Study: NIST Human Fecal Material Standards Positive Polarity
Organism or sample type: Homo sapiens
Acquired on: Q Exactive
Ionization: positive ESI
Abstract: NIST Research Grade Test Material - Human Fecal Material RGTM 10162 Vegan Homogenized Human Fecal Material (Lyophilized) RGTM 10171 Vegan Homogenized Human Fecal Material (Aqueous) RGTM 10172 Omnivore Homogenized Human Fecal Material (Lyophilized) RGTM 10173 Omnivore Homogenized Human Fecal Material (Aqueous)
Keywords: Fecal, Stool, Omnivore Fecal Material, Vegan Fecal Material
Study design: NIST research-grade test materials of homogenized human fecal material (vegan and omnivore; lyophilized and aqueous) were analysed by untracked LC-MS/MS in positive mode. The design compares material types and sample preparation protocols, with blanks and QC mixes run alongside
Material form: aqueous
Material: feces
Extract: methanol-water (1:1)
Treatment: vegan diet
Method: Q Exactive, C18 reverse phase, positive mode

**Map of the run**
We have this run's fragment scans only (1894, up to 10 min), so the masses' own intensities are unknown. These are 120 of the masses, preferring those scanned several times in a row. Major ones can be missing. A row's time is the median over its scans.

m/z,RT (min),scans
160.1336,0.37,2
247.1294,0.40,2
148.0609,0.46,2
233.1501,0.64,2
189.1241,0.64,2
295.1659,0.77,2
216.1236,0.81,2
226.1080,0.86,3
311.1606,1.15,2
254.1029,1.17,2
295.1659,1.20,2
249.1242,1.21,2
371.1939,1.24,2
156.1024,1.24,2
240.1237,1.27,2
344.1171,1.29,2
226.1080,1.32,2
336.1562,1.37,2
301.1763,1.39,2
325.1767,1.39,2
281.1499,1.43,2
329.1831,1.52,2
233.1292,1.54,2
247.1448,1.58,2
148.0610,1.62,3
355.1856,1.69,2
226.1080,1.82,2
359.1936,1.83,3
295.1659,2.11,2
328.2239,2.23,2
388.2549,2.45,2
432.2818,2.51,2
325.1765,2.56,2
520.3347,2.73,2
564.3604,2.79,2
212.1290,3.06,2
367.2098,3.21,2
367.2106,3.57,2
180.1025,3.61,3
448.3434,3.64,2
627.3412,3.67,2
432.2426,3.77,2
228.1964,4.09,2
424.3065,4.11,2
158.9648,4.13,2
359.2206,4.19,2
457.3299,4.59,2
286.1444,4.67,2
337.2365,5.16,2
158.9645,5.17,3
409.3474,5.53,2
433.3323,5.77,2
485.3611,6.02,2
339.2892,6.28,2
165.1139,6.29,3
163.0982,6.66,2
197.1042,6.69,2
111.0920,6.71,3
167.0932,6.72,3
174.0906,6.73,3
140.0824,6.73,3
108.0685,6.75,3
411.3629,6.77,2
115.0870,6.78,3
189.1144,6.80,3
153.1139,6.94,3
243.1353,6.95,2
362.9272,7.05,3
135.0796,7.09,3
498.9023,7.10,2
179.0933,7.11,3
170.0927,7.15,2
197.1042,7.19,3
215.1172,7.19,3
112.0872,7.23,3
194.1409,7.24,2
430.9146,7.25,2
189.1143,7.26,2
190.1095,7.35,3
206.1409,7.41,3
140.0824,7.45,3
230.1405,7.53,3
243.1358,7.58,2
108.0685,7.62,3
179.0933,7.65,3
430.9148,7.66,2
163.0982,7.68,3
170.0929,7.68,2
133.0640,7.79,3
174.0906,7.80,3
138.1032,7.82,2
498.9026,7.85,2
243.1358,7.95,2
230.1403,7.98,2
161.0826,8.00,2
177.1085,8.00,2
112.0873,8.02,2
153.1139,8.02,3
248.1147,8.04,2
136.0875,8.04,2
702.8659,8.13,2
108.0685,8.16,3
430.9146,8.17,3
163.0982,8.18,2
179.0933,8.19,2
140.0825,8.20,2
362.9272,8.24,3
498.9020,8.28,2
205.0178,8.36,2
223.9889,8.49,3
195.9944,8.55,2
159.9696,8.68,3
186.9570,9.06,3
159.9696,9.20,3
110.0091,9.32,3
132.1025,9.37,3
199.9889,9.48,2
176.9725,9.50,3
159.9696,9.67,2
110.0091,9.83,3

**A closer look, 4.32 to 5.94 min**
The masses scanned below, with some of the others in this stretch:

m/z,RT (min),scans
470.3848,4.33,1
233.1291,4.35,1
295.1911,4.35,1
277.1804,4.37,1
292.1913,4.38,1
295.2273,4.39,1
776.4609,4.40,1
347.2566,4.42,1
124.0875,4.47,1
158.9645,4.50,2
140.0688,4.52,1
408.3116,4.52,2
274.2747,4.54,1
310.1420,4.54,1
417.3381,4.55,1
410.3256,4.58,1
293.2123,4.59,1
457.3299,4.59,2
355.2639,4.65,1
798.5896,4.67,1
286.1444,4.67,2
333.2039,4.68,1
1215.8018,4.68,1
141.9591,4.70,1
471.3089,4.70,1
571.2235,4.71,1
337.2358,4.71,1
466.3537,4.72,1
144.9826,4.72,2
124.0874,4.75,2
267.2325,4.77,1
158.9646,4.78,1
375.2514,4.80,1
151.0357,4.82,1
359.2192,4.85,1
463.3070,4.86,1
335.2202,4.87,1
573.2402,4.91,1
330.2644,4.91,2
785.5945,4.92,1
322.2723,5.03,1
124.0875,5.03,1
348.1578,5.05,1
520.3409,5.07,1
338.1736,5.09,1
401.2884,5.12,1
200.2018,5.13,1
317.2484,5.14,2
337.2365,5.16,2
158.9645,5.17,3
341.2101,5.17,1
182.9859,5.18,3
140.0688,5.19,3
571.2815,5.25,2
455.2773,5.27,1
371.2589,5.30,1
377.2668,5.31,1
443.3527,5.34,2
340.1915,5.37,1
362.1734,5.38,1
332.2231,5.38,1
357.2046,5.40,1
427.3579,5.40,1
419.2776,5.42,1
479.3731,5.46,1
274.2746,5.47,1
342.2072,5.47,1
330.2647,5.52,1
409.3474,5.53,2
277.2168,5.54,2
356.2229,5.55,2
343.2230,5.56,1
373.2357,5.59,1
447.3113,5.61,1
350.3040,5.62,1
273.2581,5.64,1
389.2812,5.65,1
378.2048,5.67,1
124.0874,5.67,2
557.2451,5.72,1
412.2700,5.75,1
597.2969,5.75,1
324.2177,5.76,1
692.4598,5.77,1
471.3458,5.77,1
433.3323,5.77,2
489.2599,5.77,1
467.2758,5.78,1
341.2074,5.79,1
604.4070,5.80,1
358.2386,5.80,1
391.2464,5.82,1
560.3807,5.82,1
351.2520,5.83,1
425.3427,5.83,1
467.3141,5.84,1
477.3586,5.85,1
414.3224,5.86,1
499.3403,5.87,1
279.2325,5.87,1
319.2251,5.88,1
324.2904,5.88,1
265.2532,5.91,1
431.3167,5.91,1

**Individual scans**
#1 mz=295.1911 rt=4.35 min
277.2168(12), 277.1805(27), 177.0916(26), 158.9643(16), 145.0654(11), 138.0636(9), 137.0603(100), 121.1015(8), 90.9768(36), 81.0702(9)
Tentatively 6-Gingerol, CCCCCC(O)CC(=O)CCc1ccc(O)c(OC)c1 or a related isomer (C17H26O4, [M+H]+).
Chance of each structure for C17H26O4 [M+H]+:
36% 6-Gingerol, CCCCCC(O)CC(=O)CCc1ccc(O)c(OC)c1
4% Nordihydrocapsiate, COc1cc(COC(=O)CCCCCC(C)C)ccc1O
60% something else
Peaks:
277.1805 C17H25O3+
177.0916 C11H13O2+
145.0654 C10H9O+
137.0603 C8H9O2+
121.1015 C9H13+
81.0702 C6H9+

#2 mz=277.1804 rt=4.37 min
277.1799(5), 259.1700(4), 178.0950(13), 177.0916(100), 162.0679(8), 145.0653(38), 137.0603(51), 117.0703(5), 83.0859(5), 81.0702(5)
Elutes with scan 1, and the two masses fit one molecule, C17H26O4, as [M+H]+ there and [M+H-H2O]+ here. So this ion is probably C17H25O3+.
Peaks:
277.1799 precursor
259.1700 C17H23O2+
177.0916 C11H13O2+
145.0653 C10H9O+
137.0603 C8H9O2+
117.0703 C9H9+
83.0859 C6H11+
81.0702 C6H9+

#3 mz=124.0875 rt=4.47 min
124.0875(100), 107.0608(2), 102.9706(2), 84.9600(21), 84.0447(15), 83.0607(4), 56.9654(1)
The ion is C6H10N3+. May be an in-source fragment.

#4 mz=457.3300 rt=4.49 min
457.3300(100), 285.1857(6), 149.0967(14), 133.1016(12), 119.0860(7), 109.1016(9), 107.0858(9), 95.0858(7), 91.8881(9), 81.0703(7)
Tentative composition C27H46NaO4+. This ion alone may not settle the call.
Peaks:
457.3300 precursor
149.0967 C10H13O+
133.1016 C10H13+
119.0860 C9H11+
109.1016 C8H13+
107.0858 C8H11+
95.0858 C7H11+
81.0703 C6H9+

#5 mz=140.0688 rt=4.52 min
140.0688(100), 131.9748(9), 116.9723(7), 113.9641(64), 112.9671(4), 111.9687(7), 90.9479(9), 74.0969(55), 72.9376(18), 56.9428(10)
Reads as inorganic or metal-containing ion. This scan alone may not settle the call.

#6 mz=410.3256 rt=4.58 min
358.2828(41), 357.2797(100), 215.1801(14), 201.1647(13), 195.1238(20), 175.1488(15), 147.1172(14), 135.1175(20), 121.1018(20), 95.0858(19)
Low-mass fragments fit 147.1172 C11H15+, 135.1175 C10H15+, 121.1018 C9H13+, 95.0858 C7H11+. No confident formula. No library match.

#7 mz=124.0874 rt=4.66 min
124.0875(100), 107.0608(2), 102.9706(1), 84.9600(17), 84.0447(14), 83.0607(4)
The ion is C6H10N3+. May be an in-source fragment.

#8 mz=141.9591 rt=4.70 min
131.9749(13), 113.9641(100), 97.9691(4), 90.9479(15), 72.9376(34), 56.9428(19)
Reads as inorganic or metal-containing ion.

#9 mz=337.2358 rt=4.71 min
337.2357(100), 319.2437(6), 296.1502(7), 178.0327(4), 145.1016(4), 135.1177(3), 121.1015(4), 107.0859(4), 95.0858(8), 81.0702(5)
Ion C18H34NaO4+, likely [M+Na]+ of C18H34O4; structure open. This ion alone may not settle the call.
Peaks:
337.2357 precursor
145.1016 C11H13+
135.1177 C10H15+
121.1015 C9H13+
107.0859 C8H11+
95.0858 C7H11+
81.0702 C6H9+

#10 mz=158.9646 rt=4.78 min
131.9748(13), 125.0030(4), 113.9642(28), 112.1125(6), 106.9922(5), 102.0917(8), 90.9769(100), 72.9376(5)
Reads as salt cluster ion.

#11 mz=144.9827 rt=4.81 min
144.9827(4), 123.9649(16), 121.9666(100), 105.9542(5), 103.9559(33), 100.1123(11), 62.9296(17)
Reads as inorganic or metal-containing ion.

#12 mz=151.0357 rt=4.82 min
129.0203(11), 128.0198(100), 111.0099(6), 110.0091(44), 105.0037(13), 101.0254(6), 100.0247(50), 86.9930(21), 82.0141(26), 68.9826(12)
Likely magnesium adduct ion: MgC5H7N2O2+.

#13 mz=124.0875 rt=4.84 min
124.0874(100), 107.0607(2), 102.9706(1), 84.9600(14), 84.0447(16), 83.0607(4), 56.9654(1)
Tentative composition C6H10N3+. The call may need more than this one scan.

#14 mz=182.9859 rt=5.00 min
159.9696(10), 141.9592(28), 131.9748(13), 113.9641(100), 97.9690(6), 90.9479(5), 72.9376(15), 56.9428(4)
Reads as inorganic or metal-containing ion.

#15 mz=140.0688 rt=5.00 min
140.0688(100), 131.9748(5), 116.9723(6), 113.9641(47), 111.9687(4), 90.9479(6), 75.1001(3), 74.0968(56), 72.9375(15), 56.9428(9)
Reads as inorganic or metal-containing ion. This scan alone may not settle the call.

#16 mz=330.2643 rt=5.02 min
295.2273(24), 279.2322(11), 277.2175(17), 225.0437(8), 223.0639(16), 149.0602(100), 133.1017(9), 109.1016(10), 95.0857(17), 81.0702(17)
Ion C18H36NO4+, likely [M+NH4]+ of C18H32O4; structure open.
Peaks:
295.2273 C18H31O3+
277.2175 C18H29O2+
149.0602 C9H9O2+
133.1017 C10H13+
109.1016 C8H13+
95.0857 C7H11+
81.0702 C6H9+

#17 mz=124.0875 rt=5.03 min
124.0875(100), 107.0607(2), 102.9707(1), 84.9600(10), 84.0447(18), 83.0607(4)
Tentative composition C6H10N3+.

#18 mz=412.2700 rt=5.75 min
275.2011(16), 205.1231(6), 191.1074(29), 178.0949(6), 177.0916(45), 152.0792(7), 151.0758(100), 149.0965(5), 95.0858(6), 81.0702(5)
[M+NH4]+ of C22H34O6; probably CCCCCC(CC(CCc1ccc(OC)c(OC)c1)OC(C)=O)OC(C)=O or a near isomer.
Peaks:
275.2011 C18H27O2+
205.1231 C13H17O2+
191.1074 C12H15O2+
177.0916 C11H13O2+
151.0758 C9H11O2+
149.0965 C10H13O+
95.0858 C7H11+
81.0702 C6H9+

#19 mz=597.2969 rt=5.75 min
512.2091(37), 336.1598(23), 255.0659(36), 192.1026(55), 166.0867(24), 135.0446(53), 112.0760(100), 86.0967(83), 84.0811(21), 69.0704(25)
Tentatively O=C(C1C(C=CC=Cc2ccc3c(c2)OCO3)C(C=Cc2ccc3c(c2)OCO3)C1C(=O)N1CCCCC1)N1CCCCC1 or a related isomer (C36H40N2O6, [M+H]+). Class: Benzodioxoles.
Chance of each structure for C36H40N2O6 [M+H]+:
19% O=C(C1C(C=CC=Cc2ccc3c(c2)OCO3)C(C=Cc2ccc3c(c2)OCO3)C1C(=O)N1CCCCC1)N1CCCCC1
5% O=C(C1C=CC(C=Cc2ccc3c(c2)OCO3)C(C=Cc2ccc3c(c2)OCO3)C1C(=O)N1CCCCC1)N1CCCCC1
76% something else
Peaks:
512.2091 C31H30NO6+
336.1598 C21H22NO3+
255.0659 C15H11O4+
192.1026 C11H14NO2+
166.0867 C9H12NO2+
135.0446 C8H7O2+
112.0760 C6H10NO+
86.0967 C5H12N+
84.0811 C5H10N+
69.0704 C5H9+

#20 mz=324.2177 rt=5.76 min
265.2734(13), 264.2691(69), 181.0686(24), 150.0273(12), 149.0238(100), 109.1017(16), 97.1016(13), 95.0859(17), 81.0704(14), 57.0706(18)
Tentative composition C18H30NO4+.
Peaks:
149.0238 C8H5O3+
109.1017 C8H13+
97.1016 C7H13+
95.0859 C7H11+
81.0704 C6H9+
57.0706 C4H9+

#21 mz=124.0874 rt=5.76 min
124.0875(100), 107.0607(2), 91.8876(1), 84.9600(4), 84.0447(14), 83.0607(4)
Tentative composition C6H10N3+.

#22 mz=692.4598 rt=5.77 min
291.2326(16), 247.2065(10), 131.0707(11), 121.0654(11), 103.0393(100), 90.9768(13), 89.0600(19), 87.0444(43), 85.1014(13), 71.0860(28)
Tentatively CCCCCCCCCc1ccc(OCCOCCOCCOCCOCCOCCOCCOCCOCCOCC(=O)O)cc1 or a related isomer (C35H62O12, [M+NH4]+).
Chance of each structure for C35H62O12 [M+NH4]+:
42% CCCCCCCCCc1ccc(OCCOCCOCCOCCOCCOCCOCCOCCOCCOCC(=O)O)cc1
6% CCC(C)CCC(CC)c1ccc(OCCOCCOCCOCCOCCOCCOCCOCCOCCOCC(=O)O)cc1
52% something else
Peaks:
291.2326 C19H31O2+
247.2065 C17H27O+
131.0707 C6H11O3+
121.0654 C8H9O+
103.0393 C4H7O3+
89.0600 C4H9O2+
87.0444 C4H7O2+
85.1014 C6H13+
71.0860 C5H11+

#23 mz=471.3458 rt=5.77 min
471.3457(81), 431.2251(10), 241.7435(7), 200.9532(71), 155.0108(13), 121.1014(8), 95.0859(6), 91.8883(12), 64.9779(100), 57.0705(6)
Low-mass fragments fit 121.1014 C9H13+, 95.0859 C7H11+, 57.0705 C4H9+. No confident formula. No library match.

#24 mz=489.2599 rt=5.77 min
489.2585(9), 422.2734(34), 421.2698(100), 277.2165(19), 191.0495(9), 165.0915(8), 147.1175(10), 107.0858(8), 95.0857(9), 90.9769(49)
Low-mass fragments fit 147.1175 C11H15+, 107.0858 C8H11+, 95.0857 C7H11+. No confident formula. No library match.

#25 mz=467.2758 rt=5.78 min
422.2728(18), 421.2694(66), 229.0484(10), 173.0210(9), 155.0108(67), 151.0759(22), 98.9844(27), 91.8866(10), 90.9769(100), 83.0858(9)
Low-mass fragments fit 151.0759 C9H11O2+, 83.0858 C6H11+. No confident formula. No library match.

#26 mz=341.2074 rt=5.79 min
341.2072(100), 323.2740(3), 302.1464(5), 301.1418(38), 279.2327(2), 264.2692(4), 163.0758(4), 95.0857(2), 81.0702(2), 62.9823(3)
Low-mass fragments fit 95.0857 C7H11+, 81.0702 C6H9+. No confident formula. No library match.

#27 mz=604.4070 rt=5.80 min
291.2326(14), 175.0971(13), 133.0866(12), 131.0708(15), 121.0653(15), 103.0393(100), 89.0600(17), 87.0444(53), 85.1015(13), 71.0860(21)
Tentatively CCCCCCCCCc1ccc(OCCOCCOCCOCCOCCOCCOCCOCC(=O)O)cc1 or a related isomer (C31H54O10, [M+NH4]+). Class: Phenol ethers.
Chance of each structure for C31H54O10 [M+NH4]+:
39% CCCCCCCCCc1ccc(OCCOCCOCCOCCOCCOCCOCCOCC(=O)O)cc1
5% CCC(C)CCC(CC)c1ccc(OCCOCCOCCOCCOCCOCCOCCOCC(=O)O)cc1
3% CCCCCCC(C)(C)c1ccc(OCCOCCOCCOCCOCCOCCOCCOCC(=O)O)cc1 (in silico)
53% something else
Peaks:
291.2326 C19H31O2+
175.0971 C8H15O4+
133.0866 C6H13O3+
131.0708 C6H11O3+
121.0653 C8H9O+
103.0393 C4H7O3+
89.0600 C4H9O2+
87.0444 C4H7O2+
85.1015 C6H13+
71.0860 C5H11+

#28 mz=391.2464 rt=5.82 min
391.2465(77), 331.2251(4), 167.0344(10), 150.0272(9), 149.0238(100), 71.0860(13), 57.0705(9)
Ion C21H36NaO5+, likely [M+Na]+ of C21H36O5; structure open. This scan alone may not settle the call.
Chance of each structure for C21H36O5 [M+Na]+:
8% 1,2r-diacetoxy-4r-hydroxy-n-heptadeca-16-yne, C#CCCCCCCCCCCCC(O)CC(COC(C)=O)OC(C)=O
8% [(2R,4R)-2-acetyloxy-1-hydroxyheptadec-16-yn-4-yl] acetate, C#CCCCCCCCCCCCC(CC(CO)OC(C)=O)OC(C)=O
3% 1,4r-diacetoxy-2r-hydroxy-n-heptadec-16-yne, C#CCCCCCCCCCCCC(CC(O)COC(C)=O)OC(C)=O
81% something else
Peaks:
391.2465 precursor
331.2251 C19H32NaO3+
167.0344 C8H7O4+
149.0238 C8H5O3+
71.0860 C5H11+
57.0705 C4H9+

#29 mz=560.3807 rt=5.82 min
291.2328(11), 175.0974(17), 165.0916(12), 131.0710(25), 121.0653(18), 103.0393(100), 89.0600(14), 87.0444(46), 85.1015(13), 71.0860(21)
Tentatively CCCCCCCCCc1ccc(OCCOCCOCCOCCOCCOCCOCC(=O)O)cc1 or a related isomer (C29H50O9, [M+NH4]+).
Chance of each structure for C29H50O9 [M+NH4]+:
36% CCCCCCCCCc1ccc(OCCOCCOCCOCCOCCOCCOCC(=O)O)cc1
8% CCC(C)CCC(CC)c1ccc(OCCOCCOCCOCCOCCOCCOCC(=O)O)cc1
56% something else
Peaks:
291.2328 C19H31O2+
175.0974 C8H15O4+
165.0916 C10H13O2+
131.0710 C6H11O3+
121.0653 C8H9O+
103.0393 C4H7O3+
89.0600 C4H9O2+
87.0444 C4H7O2+
85.1015 C6H13+
71.0860 C5H11+

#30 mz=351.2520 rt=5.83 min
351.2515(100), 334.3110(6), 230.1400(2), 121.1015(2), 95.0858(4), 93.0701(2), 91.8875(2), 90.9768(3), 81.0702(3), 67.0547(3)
Low-mass fragments fit 121.1015 C9H13+, 95.0858 C7H11+, 93.0701 C7H9+, 81.0702 C6H9+, 67.0547 C5H7+. No confident formula. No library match.

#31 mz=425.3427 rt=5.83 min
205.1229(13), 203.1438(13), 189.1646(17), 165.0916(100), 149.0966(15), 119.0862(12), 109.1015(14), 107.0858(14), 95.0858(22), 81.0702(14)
Tentatively alpha-Tocotrienol, CC(C)=CCCC(C)=CCCC(C)=CCCC1(C)CCc2c(C)c(O)c(C)c(C)c2O1 (C29H44O2, [M+H]+). Class: Prenol lipids.
Chance of each structure for C29H44O2 [M+H]+:
57% alpha-Tocotrienol, CC(C)=CCCC(C)=CCCC(C)=CCCC1(C)CCc2c(C)c(O)c(C)c(C)c2O1
7% CC(C)=CCCC(C)=CCCC(C)=CCCC(C)=CCc1c(C)c(C)c(O)c(O)c1C
6% COc1cc2c(c(C)c1C)OC(C)(CCC=C(C)CCC=C(C)CCC=C(C)C)CC2
30% something else
Peaks:
205.1229 C13H17O2+
203.1438 C14H19O+
189.1646 C14H21+
165.0916 C10H13O2+
149.0966 C10H13O+
119.0862 C9H11+
109.1015 C8H13+
107.0858 C8H11+
95.0858 C7H11+
81.0702 C6H9+

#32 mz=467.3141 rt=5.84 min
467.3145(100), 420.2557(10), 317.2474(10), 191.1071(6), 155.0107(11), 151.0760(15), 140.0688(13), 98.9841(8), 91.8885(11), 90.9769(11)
Tentative composition C28H44NaO4+. This scan alone may not settle the call.

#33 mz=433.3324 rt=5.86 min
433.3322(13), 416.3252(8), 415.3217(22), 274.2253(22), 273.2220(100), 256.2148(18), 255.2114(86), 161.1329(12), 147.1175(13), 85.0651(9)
Tentatively Barbourgenin, CC1C2C(CC3C4CCC5CC(O)CCC5(C)C4CCC32C)OC12CCC(CO)CO2 or a related isomer (C27H44O4, [M+H]+).
Peaks:
433.3322 precursor
415.3217 C27H43O3+
273.2220 C19H29O+
255.2114 C19H27+
161.1329 C12H17+
147.1175 C11H15+
85.0651 C5H9O+

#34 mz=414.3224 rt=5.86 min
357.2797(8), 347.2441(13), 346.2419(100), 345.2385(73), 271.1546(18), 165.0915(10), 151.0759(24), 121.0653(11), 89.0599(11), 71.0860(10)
Ion C23H44NO5+, likely [M+NH4]+ of C23H40O5; structure open. Some main peaks are unassigned, so the spectrum may be mixed.

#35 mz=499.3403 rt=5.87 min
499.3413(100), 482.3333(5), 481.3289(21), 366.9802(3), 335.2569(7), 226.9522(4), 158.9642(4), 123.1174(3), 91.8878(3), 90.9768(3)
Tentative composition C29H48NaO5+.

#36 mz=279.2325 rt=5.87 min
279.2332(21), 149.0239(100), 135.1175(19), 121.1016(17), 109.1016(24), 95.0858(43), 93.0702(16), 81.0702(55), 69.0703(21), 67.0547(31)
The ion is C18H31O2+. Class: Fatty Acyls.
Peaks:
279.2332 precursor
135.1175 C10H15+
121.1016 C9H13+
109.1016 C8H13+
95.0858 C7H11+
93.0702 C7H9+
81.0702 C6H9+
69.0703 C5H9+
67.0547 C5H7+

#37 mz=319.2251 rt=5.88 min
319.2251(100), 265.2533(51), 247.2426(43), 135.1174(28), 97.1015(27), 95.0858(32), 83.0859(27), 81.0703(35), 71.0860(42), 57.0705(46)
Tentative composition C18H32NaO3+.
Peaks:
319.2251 precursor
135.1174 C10H15+
97.1015 C7H13+
95.0858 C7H11+
83.0859 C6H11+
81.0703 C6H9+
71.0860 C5H11+
57.0705 C4H9+

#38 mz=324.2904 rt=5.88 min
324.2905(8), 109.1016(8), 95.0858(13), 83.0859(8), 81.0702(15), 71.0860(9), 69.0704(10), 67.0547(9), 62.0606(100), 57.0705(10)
Tentatively the lipid NAE 18:2 (C20H37NO2, [M+H]+).
Peaks:
324.2905 precursor
109.1016 C8H13+
95.0858 C7H11+
83.0859 C6H11+
81.0702 C6H9+
71.0860 C5H11+
69.0704 C5H9+
67.0547 C5H7+
62.0606 C2H8NO+
57.0705 C4H9+

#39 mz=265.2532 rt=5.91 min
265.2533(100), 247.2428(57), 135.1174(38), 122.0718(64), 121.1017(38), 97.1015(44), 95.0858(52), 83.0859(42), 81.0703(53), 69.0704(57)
The ion is C18H33O+. Class: Fatty Acyls.
Peaks:
265.2533 precursor
247.2428 C18H31+
135.1174 C10H15+
121.1017 C9H13+
97.1015 C7H13+
95.0858 C7H11+
83.0859 C6H11+
81.0703 C6H9+
69.0704 C5H9+

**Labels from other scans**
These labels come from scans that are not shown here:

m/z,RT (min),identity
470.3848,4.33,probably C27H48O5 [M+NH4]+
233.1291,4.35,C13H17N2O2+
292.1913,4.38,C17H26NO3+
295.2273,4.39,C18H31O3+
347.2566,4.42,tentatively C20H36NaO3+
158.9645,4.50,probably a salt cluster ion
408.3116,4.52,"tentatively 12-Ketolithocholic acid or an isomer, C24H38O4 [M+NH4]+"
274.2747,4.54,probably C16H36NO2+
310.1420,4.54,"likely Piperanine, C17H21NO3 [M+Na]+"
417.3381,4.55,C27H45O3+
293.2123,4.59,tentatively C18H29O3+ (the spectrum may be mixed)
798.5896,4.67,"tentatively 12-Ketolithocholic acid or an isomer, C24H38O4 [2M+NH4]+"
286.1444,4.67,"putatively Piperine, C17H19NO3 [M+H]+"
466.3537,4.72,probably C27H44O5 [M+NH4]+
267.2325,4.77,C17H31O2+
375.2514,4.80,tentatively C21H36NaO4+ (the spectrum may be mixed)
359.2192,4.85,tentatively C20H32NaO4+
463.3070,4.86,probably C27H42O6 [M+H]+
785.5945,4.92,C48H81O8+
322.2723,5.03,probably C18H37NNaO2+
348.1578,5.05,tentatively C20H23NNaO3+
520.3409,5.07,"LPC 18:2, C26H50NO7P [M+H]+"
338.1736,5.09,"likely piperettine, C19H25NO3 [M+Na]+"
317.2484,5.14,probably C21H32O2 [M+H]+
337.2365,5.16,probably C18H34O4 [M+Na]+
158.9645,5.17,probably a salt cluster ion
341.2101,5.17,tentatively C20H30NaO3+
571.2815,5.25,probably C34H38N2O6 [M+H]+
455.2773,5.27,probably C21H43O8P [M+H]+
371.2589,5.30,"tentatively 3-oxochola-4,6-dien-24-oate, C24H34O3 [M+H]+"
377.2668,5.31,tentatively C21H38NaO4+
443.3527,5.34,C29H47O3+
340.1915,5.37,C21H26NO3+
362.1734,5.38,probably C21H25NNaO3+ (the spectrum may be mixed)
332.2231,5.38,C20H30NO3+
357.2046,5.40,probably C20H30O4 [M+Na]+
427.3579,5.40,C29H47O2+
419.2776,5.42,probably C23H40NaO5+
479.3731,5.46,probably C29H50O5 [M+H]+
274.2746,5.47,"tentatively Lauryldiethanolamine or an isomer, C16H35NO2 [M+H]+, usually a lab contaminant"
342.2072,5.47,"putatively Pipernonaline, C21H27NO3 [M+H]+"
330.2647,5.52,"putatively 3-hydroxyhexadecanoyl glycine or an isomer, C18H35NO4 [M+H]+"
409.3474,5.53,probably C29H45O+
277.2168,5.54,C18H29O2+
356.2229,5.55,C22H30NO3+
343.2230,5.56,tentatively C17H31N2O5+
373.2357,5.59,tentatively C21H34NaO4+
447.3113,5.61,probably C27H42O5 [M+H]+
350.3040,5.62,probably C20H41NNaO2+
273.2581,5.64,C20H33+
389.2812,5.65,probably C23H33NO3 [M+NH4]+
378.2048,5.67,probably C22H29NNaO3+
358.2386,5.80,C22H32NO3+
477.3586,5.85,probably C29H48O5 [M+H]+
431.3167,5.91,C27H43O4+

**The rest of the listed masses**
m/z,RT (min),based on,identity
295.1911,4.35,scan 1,"tentatively 6-Gingerol or an isomer, C17H26O4 [M+H]+"
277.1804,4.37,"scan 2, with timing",probably [M+H-H2O]+ of the molecule that gives 295.1911 (tentatively 6-Gingerol or an isomer)
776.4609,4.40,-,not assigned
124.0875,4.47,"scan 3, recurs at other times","probably C6H10N3+ (perhaps background, or a peak's tail)"
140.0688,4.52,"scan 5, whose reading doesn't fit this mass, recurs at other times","not assigned (perhaps background, or a peak's tail)"
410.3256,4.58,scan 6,not assigned
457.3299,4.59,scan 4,tentatively C27H46NaO4+
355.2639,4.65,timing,probably [M+H-2H2O]+ of the molecule that gives 798.5896 (tentatively 12-Ketolithocholic acid or an isomer)
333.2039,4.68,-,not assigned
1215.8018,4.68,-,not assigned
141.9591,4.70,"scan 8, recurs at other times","probably an inorganic or metal-containing ion (perhaps background, or a peak's tail)"
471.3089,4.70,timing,probably [M+Na]+ of the molecule that gives 466.3537 (C27H44O5)
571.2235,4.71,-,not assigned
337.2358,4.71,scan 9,probably C18H34O4 [M+Na]+
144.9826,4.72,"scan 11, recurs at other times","probably an inorganic or metal-containing ion (perhaps background, or a peak's tail)"
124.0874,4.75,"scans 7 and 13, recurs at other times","probably C6H10N3+ (perhaps background, or a peak's tail)"
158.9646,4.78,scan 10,probably a salt cluster ion
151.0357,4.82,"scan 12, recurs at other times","probably a magnesium adduct ion (perhaps background, or a peak's tail)"
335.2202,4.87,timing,probably [M+Na]+ of the molecule that gives 330.2644 (C18H32O4)
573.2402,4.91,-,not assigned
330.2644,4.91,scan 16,probably C18H32O4 [M+NH4]+
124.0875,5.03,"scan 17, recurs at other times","tentatively C6H10N3+ (perhaps background, or a peak's tail)"
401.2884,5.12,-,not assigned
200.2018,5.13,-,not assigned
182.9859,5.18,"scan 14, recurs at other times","probably an inorganic or metal-containing ion (perhaps background, or a peak's tail)"
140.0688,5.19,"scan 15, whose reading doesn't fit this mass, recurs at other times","not assigned (perhaps background, or a peak's tail)"
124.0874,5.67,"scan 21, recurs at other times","tentatively C6H10N3+ (perhaps background, or a peak's tail)"
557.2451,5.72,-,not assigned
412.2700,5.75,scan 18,"likely CCCCCC(CC(CCc1ccc(OC)c(OC)c1)OC(C)=O)OC(C)=O or an isomer, C22H34O6 [M+NH4]+"
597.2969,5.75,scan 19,"tentatively O=C(C1C(C=CC=Cc2ccc3c(c2)OCO3)C(C=Cc2ccc3c(c2)OCO3)C1C(=O)N1CCCCC1)N1CCCCC1 or an isomer, C36H40N2O6 [M+H]+"
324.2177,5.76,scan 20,tentatively C18H30NO4+
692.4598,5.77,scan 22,"tentatively CCCCCCCCCc1ccc(OCCOCCOCCOCCOCCOCCOCCOCCOCCOCC(=O)O)cc1 or an isomer, C35H62O12 [M+NH4]+, usually a lab contaminant"
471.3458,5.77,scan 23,not assigned
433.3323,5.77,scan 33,"tentatively Barbourgenin or an isomer, C27H44O4 [M+H]+"
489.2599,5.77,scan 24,not assigned
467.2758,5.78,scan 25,not assigned
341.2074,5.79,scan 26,not assigned
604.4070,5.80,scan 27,"tentatively CCCCCCCCCc1ccc(OCCOCCOCCOCCOCCOCCOCCOCC(=O)O)cc1 or an isomer, C31H54O10 [M+NH4]+, usually a lab contaminant"
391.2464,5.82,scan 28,probably C21H36O5 [M+Na]+
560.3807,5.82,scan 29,"tentatively CCCCCCCCCc1ccc(OCCOCCOCCOCCOCCOCCOCC(=O)O)cc1 or an isomer, C29H50O9 [M+NH4]+, usually a lab contaminant"
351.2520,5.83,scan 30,not assigned
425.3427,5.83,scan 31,"tentatively alpha-Tocotrienol, C29H44O2 [M+H]+"
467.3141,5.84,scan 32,tentatively C28H44NaO4+
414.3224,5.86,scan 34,probably C23H40O5 [M+NH4]+ (the spectrum may be mixed)
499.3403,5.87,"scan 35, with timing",probably [M+Na]+ of the molecule that gives 477.3586 (C29H48O5)
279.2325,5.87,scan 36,C18H31O2+
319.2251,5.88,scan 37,tentatively C18H32NaO3+
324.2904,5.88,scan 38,"tentatively NAE 18:2, C20H37NO2 [M+H]+"
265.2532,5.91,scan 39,C18H33O+

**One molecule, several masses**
- At 4.35 min, 2 masses probably come from one molecule, tentatively 6-Gingerol or an isomer (C17H26O4): 295.1911 [M+H]+ and 277.1804 [M+H-H2O]+.
- At 4.67 min, 2 masses probably come from one molecule, tentatively 12-Ketolithocholic acid or an isomer (C24H38O4): 798.5896 [2M+NH4]+ and 355.2639 [M+H-2H2O]+.
- At 4.72 min, 2 masses probably come from one molecule, C27H44O5: 466.3537 [M+NH4]+ and 471.3089 [M+Na]+.
- At 4.91 min, 2 masses probably come from one molecule, C18H32O4: 330.2644 [M+NH4]+ and 335.2202 [M+Na]+.
- At 5.85 min, 2 masses probably come from one molecule, C29H48O5: 477.3586 [M+H]+ and 499.3403 [M+Na]+.